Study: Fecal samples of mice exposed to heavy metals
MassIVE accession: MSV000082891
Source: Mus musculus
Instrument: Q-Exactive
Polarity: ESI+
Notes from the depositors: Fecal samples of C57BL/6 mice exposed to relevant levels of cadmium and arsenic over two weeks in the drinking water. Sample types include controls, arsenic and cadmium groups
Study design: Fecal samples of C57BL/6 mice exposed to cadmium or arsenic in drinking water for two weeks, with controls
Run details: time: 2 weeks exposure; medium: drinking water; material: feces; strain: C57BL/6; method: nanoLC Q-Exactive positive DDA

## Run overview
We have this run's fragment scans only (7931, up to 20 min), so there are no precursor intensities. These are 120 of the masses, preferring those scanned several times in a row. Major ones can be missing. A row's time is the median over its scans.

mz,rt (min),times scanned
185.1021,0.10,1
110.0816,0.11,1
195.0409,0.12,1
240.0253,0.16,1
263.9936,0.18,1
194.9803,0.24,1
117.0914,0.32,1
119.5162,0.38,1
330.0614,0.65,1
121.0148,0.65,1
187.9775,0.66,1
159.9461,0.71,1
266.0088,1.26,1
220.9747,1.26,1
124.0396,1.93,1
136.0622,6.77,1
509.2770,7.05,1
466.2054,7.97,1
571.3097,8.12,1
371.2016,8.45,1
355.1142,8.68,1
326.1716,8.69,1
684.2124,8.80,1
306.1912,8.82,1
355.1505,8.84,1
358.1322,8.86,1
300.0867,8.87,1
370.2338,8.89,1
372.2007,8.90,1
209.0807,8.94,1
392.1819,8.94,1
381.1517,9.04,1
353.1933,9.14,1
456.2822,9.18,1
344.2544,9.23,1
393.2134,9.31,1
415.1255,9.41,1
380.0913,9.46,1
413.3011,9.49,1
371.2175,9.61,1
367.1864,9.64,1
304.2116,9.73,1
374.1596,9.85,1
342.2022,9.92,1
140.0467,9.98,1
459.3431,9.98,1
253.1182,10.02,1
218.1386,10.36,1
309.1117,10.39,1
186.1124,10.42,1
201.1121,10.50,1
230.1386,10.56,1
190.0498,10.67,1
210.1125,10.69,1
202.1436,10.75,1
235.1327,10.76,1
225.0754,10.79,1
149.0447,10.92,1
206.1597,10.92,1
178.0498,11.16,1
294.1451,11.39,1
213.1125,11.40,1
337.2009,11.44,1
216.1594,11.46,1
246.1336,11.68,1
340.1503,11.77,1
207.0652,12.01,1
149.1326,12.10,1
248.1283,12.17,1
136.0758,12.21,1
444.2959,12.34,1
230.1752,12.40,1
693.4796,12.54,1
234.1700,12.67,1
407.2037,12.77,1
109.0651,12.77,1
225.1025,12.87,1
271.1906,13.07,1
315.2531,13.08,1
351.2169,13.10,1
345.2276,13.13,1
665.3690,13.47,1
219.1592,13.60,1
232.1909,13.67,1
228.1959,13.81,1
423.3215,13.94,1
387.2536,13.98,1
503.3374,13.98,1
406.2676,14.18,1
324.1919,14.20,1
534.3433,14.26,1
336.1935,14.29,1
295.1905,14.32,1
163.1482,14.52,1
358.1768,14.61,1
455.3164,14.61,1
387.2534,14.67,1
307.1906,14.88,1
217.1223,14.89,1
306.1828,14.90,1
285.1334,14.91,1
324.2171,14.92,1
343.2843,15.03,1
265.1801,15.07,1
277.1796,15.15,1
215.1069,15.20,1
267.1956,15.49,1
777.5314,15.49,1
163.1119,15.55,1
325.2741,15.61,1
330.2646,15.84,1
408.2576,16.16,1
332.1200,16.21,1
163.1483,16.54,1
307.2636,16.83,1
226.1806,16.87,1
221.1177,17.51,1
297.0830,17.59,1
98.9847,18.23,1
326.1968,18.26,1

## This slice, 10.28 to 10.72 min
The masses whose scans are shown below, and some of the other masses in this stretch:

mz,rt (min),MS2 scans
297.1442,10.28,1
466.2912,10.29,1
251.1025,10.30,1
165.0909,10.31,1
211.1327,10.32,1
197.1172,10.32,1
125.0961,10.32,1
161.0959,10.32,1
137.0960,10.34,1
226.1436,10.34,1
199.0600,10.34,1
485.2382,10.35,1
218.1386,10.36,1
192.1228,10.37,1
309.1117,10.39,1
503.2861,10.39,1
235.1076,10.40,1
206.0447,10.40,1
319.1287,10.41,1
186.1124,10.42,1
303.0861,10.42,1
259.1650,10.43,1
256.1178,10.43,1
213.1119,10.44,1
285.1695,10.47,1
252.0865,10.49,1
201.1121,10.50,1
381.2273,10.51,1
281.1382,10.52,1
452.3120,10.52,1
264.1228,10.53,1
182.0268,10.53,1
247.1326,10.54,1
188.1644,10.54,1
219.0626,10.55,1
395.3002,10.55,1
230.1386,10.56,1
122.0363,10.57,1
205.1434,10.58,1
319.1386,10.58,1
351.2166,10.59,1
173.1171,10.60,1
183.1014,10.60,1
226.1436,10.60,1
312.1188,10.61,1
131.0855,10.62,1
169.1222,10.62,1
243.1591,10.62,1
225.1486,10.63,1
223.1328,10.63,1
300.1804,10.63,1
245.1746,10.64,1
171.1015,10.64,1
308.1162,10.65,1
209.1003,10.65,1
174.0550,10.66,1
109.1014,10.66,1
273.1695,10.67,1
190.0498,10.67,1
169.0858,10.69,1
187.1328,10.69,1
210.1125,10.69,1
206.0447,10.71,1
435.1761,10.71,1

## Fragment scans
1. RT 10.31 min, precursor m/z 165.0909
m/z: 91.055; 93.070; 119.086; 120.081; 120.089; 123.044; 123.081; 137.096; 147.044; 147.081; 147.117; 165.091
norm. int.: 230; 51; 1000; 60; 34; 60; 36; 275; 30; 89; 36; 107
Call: The ion is C10H13O2+. (p = 1.00).
Peak assignments:
- 91.055 C7H7+
- 93.070 C7H9+
- 119.086 C9H11+
- 123.044 C7H7O2+
- 137.096 C9H13O+
- 147.081 C10H11O+
- 165.091 C10H13O2+ precursor

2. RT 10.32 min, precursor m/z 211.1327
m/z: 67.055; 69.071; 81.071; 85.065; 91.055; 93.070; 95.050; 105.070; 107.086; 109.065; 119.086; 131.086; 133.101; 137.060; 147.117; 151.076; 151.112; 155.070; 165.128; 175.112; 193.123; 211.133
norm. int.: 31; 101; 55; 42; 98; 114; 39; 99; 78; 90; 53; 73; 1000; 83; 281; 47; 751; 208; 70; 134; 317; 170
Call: Jasmonic acid, C12H18O3, [M+H]+, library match (level 2). SMILES CCC=CCC1C(=O)CCC1CC(=O)O Regioisomers cannot be ruled out by MS2.
Peak assignments:
- 67.055 C5H7+
- 69.071 C5H9+
- 81.071 C6H9+
- 85.065 C5H9O+
- 91.055 C7H7+
- 93.070 C7H9+
- 95.050 C6H7O+
- 105.070 C8H9+
- 107.086 C8H11+
- 109.065 C7H9O+
- 119.086 C9H11+
- 131.086 C10H11+
- 133.101 C10H13+
- 137.060 C8H9O2+
- 147.117 C11H15+
- 151.076 C9H11O2+
- 151.112 C10H15O+
- 155.070 C8H11O3+
- 165.128 C11H17O+
- 175.112 C12H15O+
- 193.123 C12H17O2+
- 211.133 C12H19O3+ precursor

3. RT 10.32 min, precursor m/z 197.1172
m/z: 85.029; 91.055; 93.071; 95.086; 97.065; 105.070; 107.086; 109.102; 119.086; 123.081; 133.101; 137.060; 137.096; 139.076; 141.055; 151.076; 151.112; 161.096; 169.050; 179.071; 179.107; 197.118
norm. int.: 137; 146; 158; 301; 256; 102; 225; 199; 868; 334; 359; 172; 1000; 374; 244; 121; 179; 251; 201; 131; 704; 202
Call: The ion is C11H17O3+. (p = 1.00).
Peak assignments:
- 85.029 C4H5O2+
- 91.055 C7H7+
- 93.071 C7H9+
- 95.086 C7H11+
- 97.065 C6H9O+
- 105.070 C8H9+
- 107.086 C8H11+
- 109.102 C8H13+
- 119.086 C9H11+
- 123.081 C8H11O+
- 133.101 C10H13+
- 137.060 C8H9O2+
- 137.096 C9H13O+
- 139.076 C8H11O2+
- 141.055 C7H9O3+
- 151.076 C9H11O2+
- 151.112 C10H15O+
- 161.096 C11H13O+
- 179.107 C11H15O2+
- 197.118 C11H17O3+ precursor

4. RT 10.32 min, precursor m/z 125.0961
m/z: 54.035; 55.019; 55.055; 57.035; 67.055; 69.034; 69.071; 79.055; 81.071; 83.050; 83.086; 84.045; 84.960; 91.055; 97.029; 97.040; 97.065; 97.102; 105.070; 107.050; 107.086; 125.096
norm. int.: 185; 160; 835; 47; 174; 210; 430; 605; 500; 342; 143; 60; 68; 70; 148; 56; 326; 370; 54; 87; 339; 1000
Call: The ion is C8H13O+. (p = 1.00).
Peak assignments:
- 55.019 C3H3O+
- 55.055 C4H7+
- 57.035 C3H5O+
- 67.055 C5H7+
- 69.034 C4H5O+
- 69.071 C5H9+
- 79.055 C6H7+
- 81.071 C6H9+
- 83.050 C5H7O+
- 83.086 C6H11+
- 91.055 C7H7+
- 97.065 C6H9O+
- 97.102 C7H13+
- 107.086 C8H11+
- 125.096 C8H13O+ precursor

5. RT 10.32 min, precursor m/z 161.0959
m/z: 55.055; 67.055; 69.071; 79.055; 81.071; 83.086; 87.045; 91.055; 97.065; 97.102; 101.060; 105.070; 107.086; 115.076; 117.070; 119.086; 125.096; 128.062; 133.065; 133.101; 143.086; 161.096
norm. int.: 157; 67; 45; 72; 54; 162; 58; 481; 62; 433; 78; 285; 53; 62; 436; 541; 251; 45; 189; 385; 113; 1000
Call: The ion is C11H13O+. (p = 0.96).
Peak assignments:
- 55.055 C4H7+
- 67.055 C5H7+
- 69.071 C5H9+
- 79.055 C6H7+
- 81.071 C6H9+
- 91.055 C7H7+
- 97.065 C6H9O+
- 105.070 C8H9+
- 107.086 C8H11+
- 117.070 C9H9+
- 119.086 C9H11+
- 133.065 C9H9O+
- 133.101 C10H13+
- 143.086 C11H11+
- 161.096 C11H13O+ precursor

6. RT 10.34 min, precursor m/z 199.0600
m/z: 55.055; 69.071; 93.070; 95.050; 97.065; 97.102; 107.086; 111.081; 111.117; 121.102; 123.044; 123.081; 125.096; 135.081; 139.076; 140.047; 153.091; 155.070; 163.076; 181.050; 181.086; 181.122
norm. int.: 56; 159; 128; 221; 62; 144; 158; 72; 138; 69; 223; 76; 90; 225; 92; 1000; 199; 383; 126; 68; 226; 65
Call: Tentatively Syringic acid, COc1cc(C(=O)O)cc(OC)c1O (C9H10O5, [M+H]+). (p = 0.58).
Structure candidates for C9H10O5 [M+H]+, most likely first:
- Syringic acid, COc1cc(C(=O)O)cc(OC)c1O: 58%
- 3-Hydroxy-4,5-dimethoxybenzoic acid, COc1cc(C(=O)O)cc(O)c1OC: 18%
- none of these: 24%
Peak assignments:
- 55.055 C4H7+
- 69.071 C5H9+
- 93.070 C7H9+
- 95.050 C6H7O+
- 97.065 C6H9O+
- 111.081 C7H11O+
- 123.044 C7H7O2+
- 140.047 C7H8O3+•
- 155.070 C8H11O3+
- 181.050 C9H9O4+

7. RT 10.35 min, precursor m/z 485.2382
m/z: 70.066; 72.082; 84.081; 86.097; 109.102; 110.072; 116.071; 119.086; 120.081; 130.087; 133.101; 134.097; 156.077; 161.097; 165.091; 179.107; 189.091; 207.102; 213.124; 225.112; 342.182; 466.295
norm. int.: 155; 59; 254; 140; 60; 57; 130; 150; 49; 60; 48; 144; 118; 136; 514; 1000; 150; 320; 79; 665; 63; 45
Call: Fragments with one fitting formula: 156.077 C6H10N3O2+, 134.097 C9H12N+, 119.086 C9H11+, 116.071 C5H10NO2+, 110.072 C5H8N3+, 109.102 C8H13+, 86.097 C5H12N+, 84.081 C5H10N+, 72.082 C4H10N+, 70.066 C4H8N+. No formula scored well. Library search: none.

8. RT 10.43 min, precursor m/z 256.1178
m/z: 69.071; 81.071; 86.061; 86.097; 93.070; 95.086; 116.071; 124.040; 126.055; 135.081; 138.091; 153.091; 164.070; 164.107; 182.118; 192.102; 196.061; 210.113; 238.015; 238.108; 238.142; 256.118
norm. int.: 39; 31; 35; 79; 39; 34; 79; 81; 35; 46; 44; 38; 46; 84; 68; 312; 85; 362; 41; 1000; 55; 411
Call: Ion C12H18NO5+, likely [M+H]+ of C12H17NO5; structure open. (p = 0.83).
Peak assignments:
- 86.097 C5H12N+
- 116.071 C5H10NO2+
- 124.040 C6H6NO2+
- 135.081 C9H11O+
- 138.091 C8H12NO+
- 164.070 C9H10NO2+
- 164.107 C10H14NO+
- 182.118 C10H16NO2+
- 192.102 C11H14NO2+
- 196.061 C9H10NO4+
- 210.113 C11H16NO3+
- 238.108 C12H16NO4+
- 256.118 C12H18NO5+ precursor

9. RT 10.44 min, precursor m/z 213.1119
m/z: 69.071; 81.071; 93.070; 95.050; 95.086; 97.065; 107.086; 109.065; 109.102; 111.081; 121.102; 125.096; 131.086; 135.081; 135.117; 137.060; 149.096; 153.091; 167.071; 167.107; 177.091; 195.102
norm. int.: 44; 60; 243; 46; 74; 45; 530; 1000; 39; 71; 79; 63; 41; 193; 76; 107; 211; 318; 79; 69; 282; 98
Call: The ion is C11H17O4+. (p = 1.00).
Peak assignments:
- 69.071 C5H9+
- 81.071 C6H9+
- 93.070 C7H9+
- 95.050 C6H7O+
- 95.086 C7H11+
- 97.065 C6H9O+
- 107.086 C8H11+
- 109.065 C7H9O+
- 111.081 C7H11O+
- 121.102 C9H13+
- 125.096 C8H13O+
- 131.086 C10H11+
- 135.081 C9H11O+
- 135.117 C10H15+
- 137.060 C8H9O2+
- 149.096 C10H13O+
- 153.091 C9H13O2+
- 167.071 C9H11O3+
- 167.107 C10H15O2+
- 177.091 C11H13O2+
- 195.102 C11H15O3+

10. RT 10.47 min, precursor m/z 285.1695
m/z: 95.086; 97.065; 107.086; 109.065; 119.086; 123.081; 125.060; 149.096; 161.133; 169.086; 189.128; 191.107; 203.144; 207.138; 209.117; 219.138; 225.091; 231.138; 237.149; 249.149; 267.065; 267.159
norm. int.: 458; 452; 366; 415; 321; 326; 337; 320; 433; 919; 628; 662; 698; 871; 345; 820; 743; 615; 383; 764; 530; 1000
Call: The ion is C15H25O5+. (p = 0.99).
Peak assignments:
- 95.086 C7H11+
- 97.065 C6H9O+
- 107.086 C8H11+
- 109.065 C7H9O+
- 119.086 C9H11+
- 123.081 C8H11O+
- 125.060 C7H9O2+
- 149.096 C10H13O+
- 161.133 C12H17+
- 169.086 C9H13O3+
- 189.128 C13H17O+
- 191.107 C12H15O2+
- 203.144 C14H19O+
- 207.138 C13H19O2+
- 209.117 C12H17O3+
- 219.138 C14H19O2+
- 231.138 C15H19O2+
- 237.149 C14H21O3+
- 249.149 C15H21O3+
- 267.159 C15H23O4+

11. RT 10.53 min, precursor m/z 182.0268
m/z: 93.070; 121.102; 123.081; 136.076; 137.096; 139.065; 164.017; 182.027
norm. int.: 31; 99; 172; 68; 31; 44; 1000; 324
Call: Neutral losses: H2O to 164.017. Tentative formulas, best first: C8H8NO2S+ 0.77. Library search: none.

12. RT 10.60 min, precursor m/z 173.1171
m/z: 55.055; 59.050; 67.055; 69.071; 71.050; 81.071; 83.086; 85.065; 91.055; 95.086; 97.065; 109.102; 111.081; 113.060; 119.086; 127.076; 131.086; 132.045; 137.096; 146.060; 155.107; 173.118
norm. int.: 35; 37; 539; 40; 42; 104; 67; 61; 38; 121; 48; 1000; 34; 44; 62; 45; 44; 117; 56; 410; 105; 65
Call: The ion is C9H17O3+. Possibly formed in the source. (p = 1.00).
Peak assignments:
- 67.055 C5H7+
- 69.071 C5H9+
- 71.050 C4H7O+
- 81.071 C6H9+
- 83.086 C6H11+
- 85.065 C5H9O+
- 95.086 C7H11+
- 97.065 C6H9O+
- 109.102 C8H13+
- 113.060 C6H9O2+
- 119.086 C9H11+
- 127.076 C7H11O2+
- 137.096 C9H13O+
- 155.107 C9H15O2+
- 173.118 C9H17O3+ precursor

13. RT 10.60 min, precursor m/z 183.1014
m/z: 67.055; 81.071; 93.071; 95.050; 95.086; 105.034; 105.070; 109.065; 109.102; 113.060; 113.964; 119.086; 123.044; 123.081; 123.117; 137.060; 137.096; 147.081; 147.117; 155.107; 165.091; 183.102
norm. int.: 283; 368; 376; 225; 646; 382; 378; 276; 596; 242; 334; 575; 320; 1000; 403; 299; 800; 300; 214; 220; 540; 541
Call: Ion C10H15O3+, likely [M+H]+ of C10H14O3; structure open. (p = 0.80).
Peak assignments:
- 67.055 C5H7+
- 81.071 C6H9+
- 93.071 C7H9+
- 95.050 C6H7O+
- 95.086 C7H11+
- 105.034 C7H5O+
- 105.070 C8H9+
- 109.065 C7H9O+
- 109.102 C8H13+
- 113.060 C6H9O2+
- 119.086 C9H11+
- 123.044 C7H7O2+
- 123.081 C8H11O+
- 137.060 C8H9O2+
- 137.096 C9H13O+
- 147.081 C10H11O+
- 155.107 C9H15O2+
- 165.091 C10H13O2+
- 183.102 C10H15O3+ precursor

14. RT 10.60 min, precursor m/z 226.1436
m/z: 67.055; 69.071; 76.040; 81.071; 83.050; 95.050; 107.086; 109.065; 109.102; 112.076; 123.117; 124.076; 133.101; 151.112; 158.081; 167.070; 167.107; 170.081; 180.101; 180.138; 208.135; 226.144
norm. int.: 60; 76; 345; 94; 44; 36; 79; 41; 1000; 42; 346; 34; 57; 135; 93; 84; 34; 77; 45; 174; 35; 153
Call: The ion is C12H20NO3+. (p = 1.00). Likely class: Carboxylic acids and derivatives.
Peak assignments:
- 67.055 C5H7+
- 69.071 C5H9+
- 76.040 C2H6NO2+
- 81.071 C6H9+
- 83.050 C5H7O+
- 107.086 C8H11+
- 109.065 C7H9O+
- 109.102 C8H13+
- 112.076 C6H10NO+
- 123.117 C9H15+
- 133.101 C10H13+
- 151.112 C10H15O+
- 158.081 C7H12NO3+
- 167.070 C9H11O3+
- 170.081 C8H12NO3+
- 180.138 C11H18NO+
- 226.144 C12H20NO3+ precursor

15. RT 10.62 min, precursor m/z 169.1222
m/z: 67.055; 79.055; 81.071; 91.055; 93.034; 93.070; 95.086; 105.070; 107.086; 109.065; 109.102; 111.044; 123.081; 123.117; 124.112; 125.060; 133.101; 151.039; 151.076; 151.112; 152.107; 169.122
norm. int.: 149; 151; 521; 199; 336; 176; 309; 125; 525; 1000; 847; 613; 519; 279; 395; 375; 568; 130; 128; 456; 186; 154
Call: Ion C10H17O2+, likely [M+H]+ of C10H16O2; structure open. (p = 0.92).
Structure candidates for C10H16O2 [M+H]+, most likely first:
- diosphenol, CC1=C(O)C(=O)C(C(C)C)CC1: 11%
- Geranic acid, CC(C)=CCCC(C)=CC(=O)O: 5%
- Massoia lactone, CCCCCC1CC=CC(=O)O1: 4%
- none of these: 80%
Peak assignments:
- 67.055 C5H7+
- 79.055 C6H7+
- 81.071 C6H9+
- 91.055 C7H7+
- 93.070 C7H9+
- 95.086 C7H11+
- 105.070 C8H9+
- 107.086 C8H11+
- 109.065 C7H9O+
- 109.102 C8H13+
- 111.044 C6H7O2+
- 123.081 C8H11O+
- 123.117 C9H15+
- 125.060 C7H9O2+
- 133.101 C10H13+
- 151.112 C10H15O+
- 169.122 C10H17O2+ precursor

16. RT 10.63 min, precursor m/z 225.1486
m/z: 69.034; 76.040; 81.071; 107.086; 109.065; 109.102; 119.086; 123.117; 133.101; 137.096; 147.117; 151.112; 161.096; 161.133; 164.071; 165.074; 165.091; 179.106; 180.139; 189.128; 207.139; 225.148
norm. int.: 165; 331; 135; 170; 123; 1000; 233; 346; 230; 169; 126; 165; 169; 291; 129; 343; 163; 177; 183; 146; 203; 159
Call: Ion C13H21O3+, likely [M+H]+ of C13H20O3; structure open. (p = 0.91).
Peak assignments:
- 69.034 C4H5O+
- 81.071 C6H9+
- 107.086 C8H11+
- 109.065 C7H9O+
- 109.102 C8H13+
- 119.086 C9H11+
- 123.117 C9H15+
- 133.101 C10H13+
- 137.096 C9H13O+
- 147.117 C11H15+
- 151.112 C10H15O+
- 161.096 C11H13O+
- 161.133 C12H17+
- 165.091 C10H13O2+
- 189.128 C13H17O+
- 207.139 C13H19O2+
- 225.148 C13H21O3+ precursor

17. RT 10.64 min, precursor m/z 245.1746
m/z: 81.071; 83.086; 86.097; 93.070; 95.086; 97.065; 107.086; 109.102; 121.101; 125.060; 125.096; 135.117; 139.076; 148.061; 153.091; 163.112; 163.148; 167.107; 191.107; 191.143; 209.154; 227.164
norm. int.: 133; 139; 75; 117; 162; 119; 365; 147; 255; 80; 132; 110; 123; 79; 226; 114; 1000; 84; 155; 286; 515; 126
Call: Ion C13H25O4+, likely [M+H]+ of C13H24O4; structure open. (p = 0.96).
Peak assignments:
- 81.071 C6H9+
- 83.086 C6H11+
- 93.070 C7H9+
- 95.086 C7H11+
- 97.065 C6H9O+
- 107.086 C8H11+
- 109.102 C8H13+
- 121.101 C9H13+
- 125.060 C7H9O2+
- 125.096 C8H13O+
- 135.117 C10H15+
- 163.112 C11H15O+
- 163.148 C12H19+
- 167.107 C10H15O2+
- 191.143 C13H19O+
- 209.154 C13H21O2+
- 227.164 C13H23O3+

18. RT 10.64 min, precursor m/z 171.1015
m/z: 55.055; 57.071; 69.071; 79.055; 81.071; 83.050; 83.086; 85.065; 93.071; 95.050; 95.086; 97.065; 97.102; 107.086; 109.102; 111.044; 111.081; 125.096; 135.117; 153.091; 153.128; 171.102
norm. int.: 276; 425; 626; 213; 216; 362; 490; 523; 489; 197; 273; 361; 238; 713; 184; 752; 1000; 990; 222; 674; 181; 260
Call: Ion C9H15O3+, likely [M+H]+ of C9H14O3; structure open. (p = 0.97).
Structure candidates for C9H14O3 [M+H]+, most likely first:
- CCCCC(=O)OCC#CCO (in silico): 5%
- nonane-2,4,5-trione, CCCCC(=O)C(=O)CC(C)=O: 3%
- CC(C)CC(=O)OCC#CCO (in silico): 3%
- none of these: 89%
Peak assignments:
- 55.055 C4H7+
- 57.071 C4H9+
- 69.071 C5H9+
- 79.055 C6H7+
- 81.071 C6H9+
- 83.050 C5H7O+
- 83.086 C6H11+
- 85.065 C5H9O+
- 93.071 C7H9+
- 95.050 C6H7O+
- 95.086 C7H11+
- 97.065 C6H9O+
- 97.102 C7H13+
- 107.086 C8H11+
- 109.102 C8H13+
- 111.044 C6H7O2+
- 111.081 C7H11O+
- 125.096 C8H13O+
- 153.091 C9H13O2+
- 171.102 C9H15O3+ precursor

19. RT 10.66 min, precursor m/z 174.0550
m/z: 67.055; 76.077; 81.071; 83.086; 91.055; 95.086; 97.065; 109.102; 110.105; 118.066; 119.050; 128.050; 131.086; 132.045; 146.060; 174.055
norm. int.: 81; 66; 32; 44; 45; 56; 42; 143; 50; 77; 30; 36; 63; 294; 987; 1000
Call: The ion is C10H8NO2+. (p = 1.00). Likely class: Indoles and derivatives.
Structure candidates, most likely first:
- (2-oxo-2,3-dihydro-1H-indol-3-yl)acetic acid, O=C(O)CC1C(O)=Nc2ccccc21 as [M+H-H2O]+: 24%
- 1,8b-dihydrofuro[2,3-b]indol-2-one, O=C1CC2C(=Nc3ccccc32)O1 as [M+H]+: 4%
- none of these: 72%
Peak assignments:
- 91.055 C7H7+
- 118.066 C8H8N+
- 132.045 C8H6NO+
- 146.060 C9H8NO+
- 174.055 C10H8NO2+ precursor

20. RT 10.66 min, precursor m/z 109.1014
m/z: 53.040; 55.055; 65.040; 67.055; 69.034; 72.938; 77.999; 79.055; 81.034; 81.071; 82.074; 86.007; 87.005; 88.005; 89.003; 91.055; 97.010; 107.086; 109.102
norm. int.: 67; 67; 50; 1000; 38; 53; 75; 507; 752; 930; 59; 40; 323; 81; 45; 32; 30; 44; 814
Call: The ion is C8H13+. (p = 0.97).
Peak assignments:
- 53.040 C4H5+
- 55.055 C4H7+
- 65.040 C5H5+
- 67.055 C5H7+
- 79.055 C6H7+
- 81.071 C6H9+
- 109.102 C8H13+ precursor

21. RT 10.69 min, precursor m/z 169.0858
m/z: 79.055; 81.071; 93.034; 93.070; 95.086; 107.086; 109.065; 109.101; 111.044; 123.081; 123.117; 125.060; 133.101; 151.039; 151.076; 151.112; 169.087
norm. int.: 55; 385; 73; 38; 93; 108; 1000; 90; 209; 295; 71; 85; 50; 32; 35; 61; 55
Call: The ion is C9H13O3+. (p = 1.00).
Structure candidates for C9H12O3 [M+H]+, most likely first:
- 3-methyl-2-(3-oxobutyl)-2H-furan-5-one, CC(=O)CCC1OC(=O)C=C1C: 9%
- Epoxyoxophorone, CC1(C)CC(=O)C2OC2(C)C1=O: 4%
- 2-(3-oxobutyl)cyclopentane-1,3-dione, CC(=O)CCC1C(=O)CCC1=O: 3%
- CC(=O)CCC1=C(C)COC1=O (in silico): 3%
- none of these: 81%
Peak assignments:
- 79.055 C6H7+
- 81.071 C6H9+
- 93.034 C6H5O+
- 95.086 C7H11+
- 107.086 C8H11+
- 109.065 C7H9O+
- 111.044 C6H7O2+
- 123.081 C8H11O+
- 125.060 C7H9O2+
- 169.087 C9H13O3+ precursor

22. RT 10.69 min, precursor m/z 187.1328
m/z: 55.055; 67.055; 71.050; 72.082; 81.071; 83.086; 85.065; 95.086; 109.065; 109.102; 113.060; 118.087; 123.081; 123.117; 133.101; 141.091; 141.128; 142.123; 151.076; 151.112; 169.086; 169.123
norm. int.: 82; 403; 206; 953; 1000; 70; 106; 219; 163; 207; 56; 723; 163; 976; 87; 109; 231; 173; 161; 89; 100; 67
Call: Ion C10H19O3+, likely [M+H]+ of C10H18O3; structure open. (p = 0.94).
Peak assignments:
- 55.055 C4H7+
- 67.055 C5H7+
- 71.050 C4H7O+
- 81.071 C6H9+
- 83.086 C6H11+
- 85.065 C5H9O+
- 95.086 C7H11+
- 109.065 C7H9O+
- 109.102 C8H13+
- 113.060 C6H9O2+
- 123.081 C8H11O+
- 123.117 C9H15+
- 133.101 C10H13+
- 141.091 C8H13O2+
- 141.128 C9H17O+
- 151.112 C10H15O+
- 169.123 C10H17O2+

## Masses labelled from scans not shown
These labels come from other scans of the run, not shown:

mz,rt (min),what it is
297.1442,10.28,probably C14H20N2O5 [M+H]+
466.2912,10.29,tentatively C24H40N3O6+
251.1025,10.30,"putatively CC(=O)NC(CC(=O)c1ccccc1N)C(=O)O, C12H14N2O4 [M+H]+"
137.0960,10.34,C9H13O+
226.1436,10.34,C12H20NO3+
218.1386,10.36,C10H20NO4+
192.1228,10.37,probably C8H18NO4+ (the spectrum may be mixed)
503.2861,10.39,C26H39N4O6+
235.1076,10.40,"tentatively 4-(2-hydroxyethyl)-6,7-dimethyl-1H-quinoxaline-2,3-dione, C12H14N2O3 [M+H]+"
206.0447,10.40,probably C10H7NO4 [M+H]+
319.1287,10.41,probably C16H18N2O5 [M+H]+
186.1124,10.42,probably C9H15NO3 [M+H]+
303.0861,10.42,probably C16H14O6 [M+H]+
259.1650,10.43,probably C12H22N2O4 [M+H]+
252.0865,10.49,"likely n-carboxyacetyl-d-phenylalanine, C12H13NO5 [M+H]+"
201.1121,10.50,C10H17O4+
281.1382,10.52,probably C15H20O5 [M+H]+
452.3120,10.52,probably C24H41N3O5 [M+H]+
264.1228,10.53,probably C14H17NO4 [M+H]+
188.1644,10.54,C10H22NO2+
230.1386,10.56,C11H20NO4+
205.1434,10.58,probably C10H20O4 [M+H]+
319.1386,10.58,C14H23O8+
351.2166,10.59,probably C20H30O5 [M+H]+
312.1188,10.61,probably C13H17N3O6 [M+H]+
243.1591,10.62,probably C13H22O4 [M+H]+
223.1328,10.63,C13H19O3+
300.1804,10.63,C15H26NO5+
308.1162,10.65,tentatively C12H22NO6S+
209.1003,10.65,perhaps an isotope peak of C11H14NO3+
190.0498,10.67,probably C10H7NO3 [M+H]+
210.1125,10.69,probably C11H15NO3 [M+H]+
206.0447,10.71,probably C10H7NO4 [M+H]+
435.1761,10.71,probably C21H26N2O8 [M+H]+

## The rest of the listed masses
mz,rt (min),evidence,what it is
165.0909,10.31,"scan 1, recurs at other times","C10H13O2+ (perhaps background, or a peak's tail)"
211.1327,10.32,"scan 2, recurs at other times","putatively Jasmonic acid, C12H18O3 [M+H]+ (perhaps background, or a peak's tail)"
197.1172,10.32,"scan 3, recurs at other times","C11H17O3+ (perhaps background, or a peak's tail)"
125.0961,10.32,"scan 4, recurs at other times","C8H13O+ (perhaps background, or a peak's tail)"
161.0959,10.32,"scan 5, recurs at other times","C11H13O+ (perhaps background, or a peak's tail)"
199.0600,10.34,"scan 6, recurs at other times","tentatively Syringic acid, C9H10O5 [M+H]+ (perhaps background, or a peak's tail)"
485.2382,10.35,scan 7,unassigned
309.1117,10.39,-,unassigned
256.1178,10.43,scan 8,probably C12H17NO5 [M+H]+
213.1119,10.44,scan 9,C11H17O4+
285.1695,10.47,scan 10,C15H25O5+
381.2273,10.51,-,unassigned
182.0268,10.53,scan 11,unassigned
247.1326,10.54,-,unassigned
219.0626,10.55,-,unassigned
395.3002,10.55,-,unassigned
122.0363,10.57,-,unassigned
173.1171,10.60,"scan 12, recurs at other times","C9H17O3+ (perhaps background, or a peak's tail)"
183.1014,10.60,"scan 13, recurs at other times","probably C10H14O3 [M+H]+ (perhaps background, or a peak's tail)"
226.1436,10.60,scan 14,C12H20NO3+
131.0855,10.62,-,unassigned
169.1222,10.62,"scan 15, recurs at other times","probably C10H16O2 [M+H]+ (perhaps background, or a peak's tail)"
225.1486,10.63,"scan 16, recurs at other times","probably C13H20O3 [M+H]+ (perhaps background, or a peak's tail)"
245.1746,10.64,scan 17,probably C13H24O4 [M+H]+
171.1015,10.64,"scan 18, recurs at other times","probably C9H14O3 [M+H]+ (perhaps background, or a peak's tail)"
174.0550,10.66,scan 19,C10H8NO2+
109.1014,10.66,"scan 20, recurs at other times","C8H13+ (perhaps background, or a peak's tail)"
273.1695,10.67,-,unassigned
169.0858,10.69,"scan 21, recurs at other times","C9H13O3+ (perhaps background, or a peak's tail)"
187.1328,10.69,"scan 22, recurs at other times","probably C10H18O3 [M+H]+ (perhaps background, or a peak's tail)"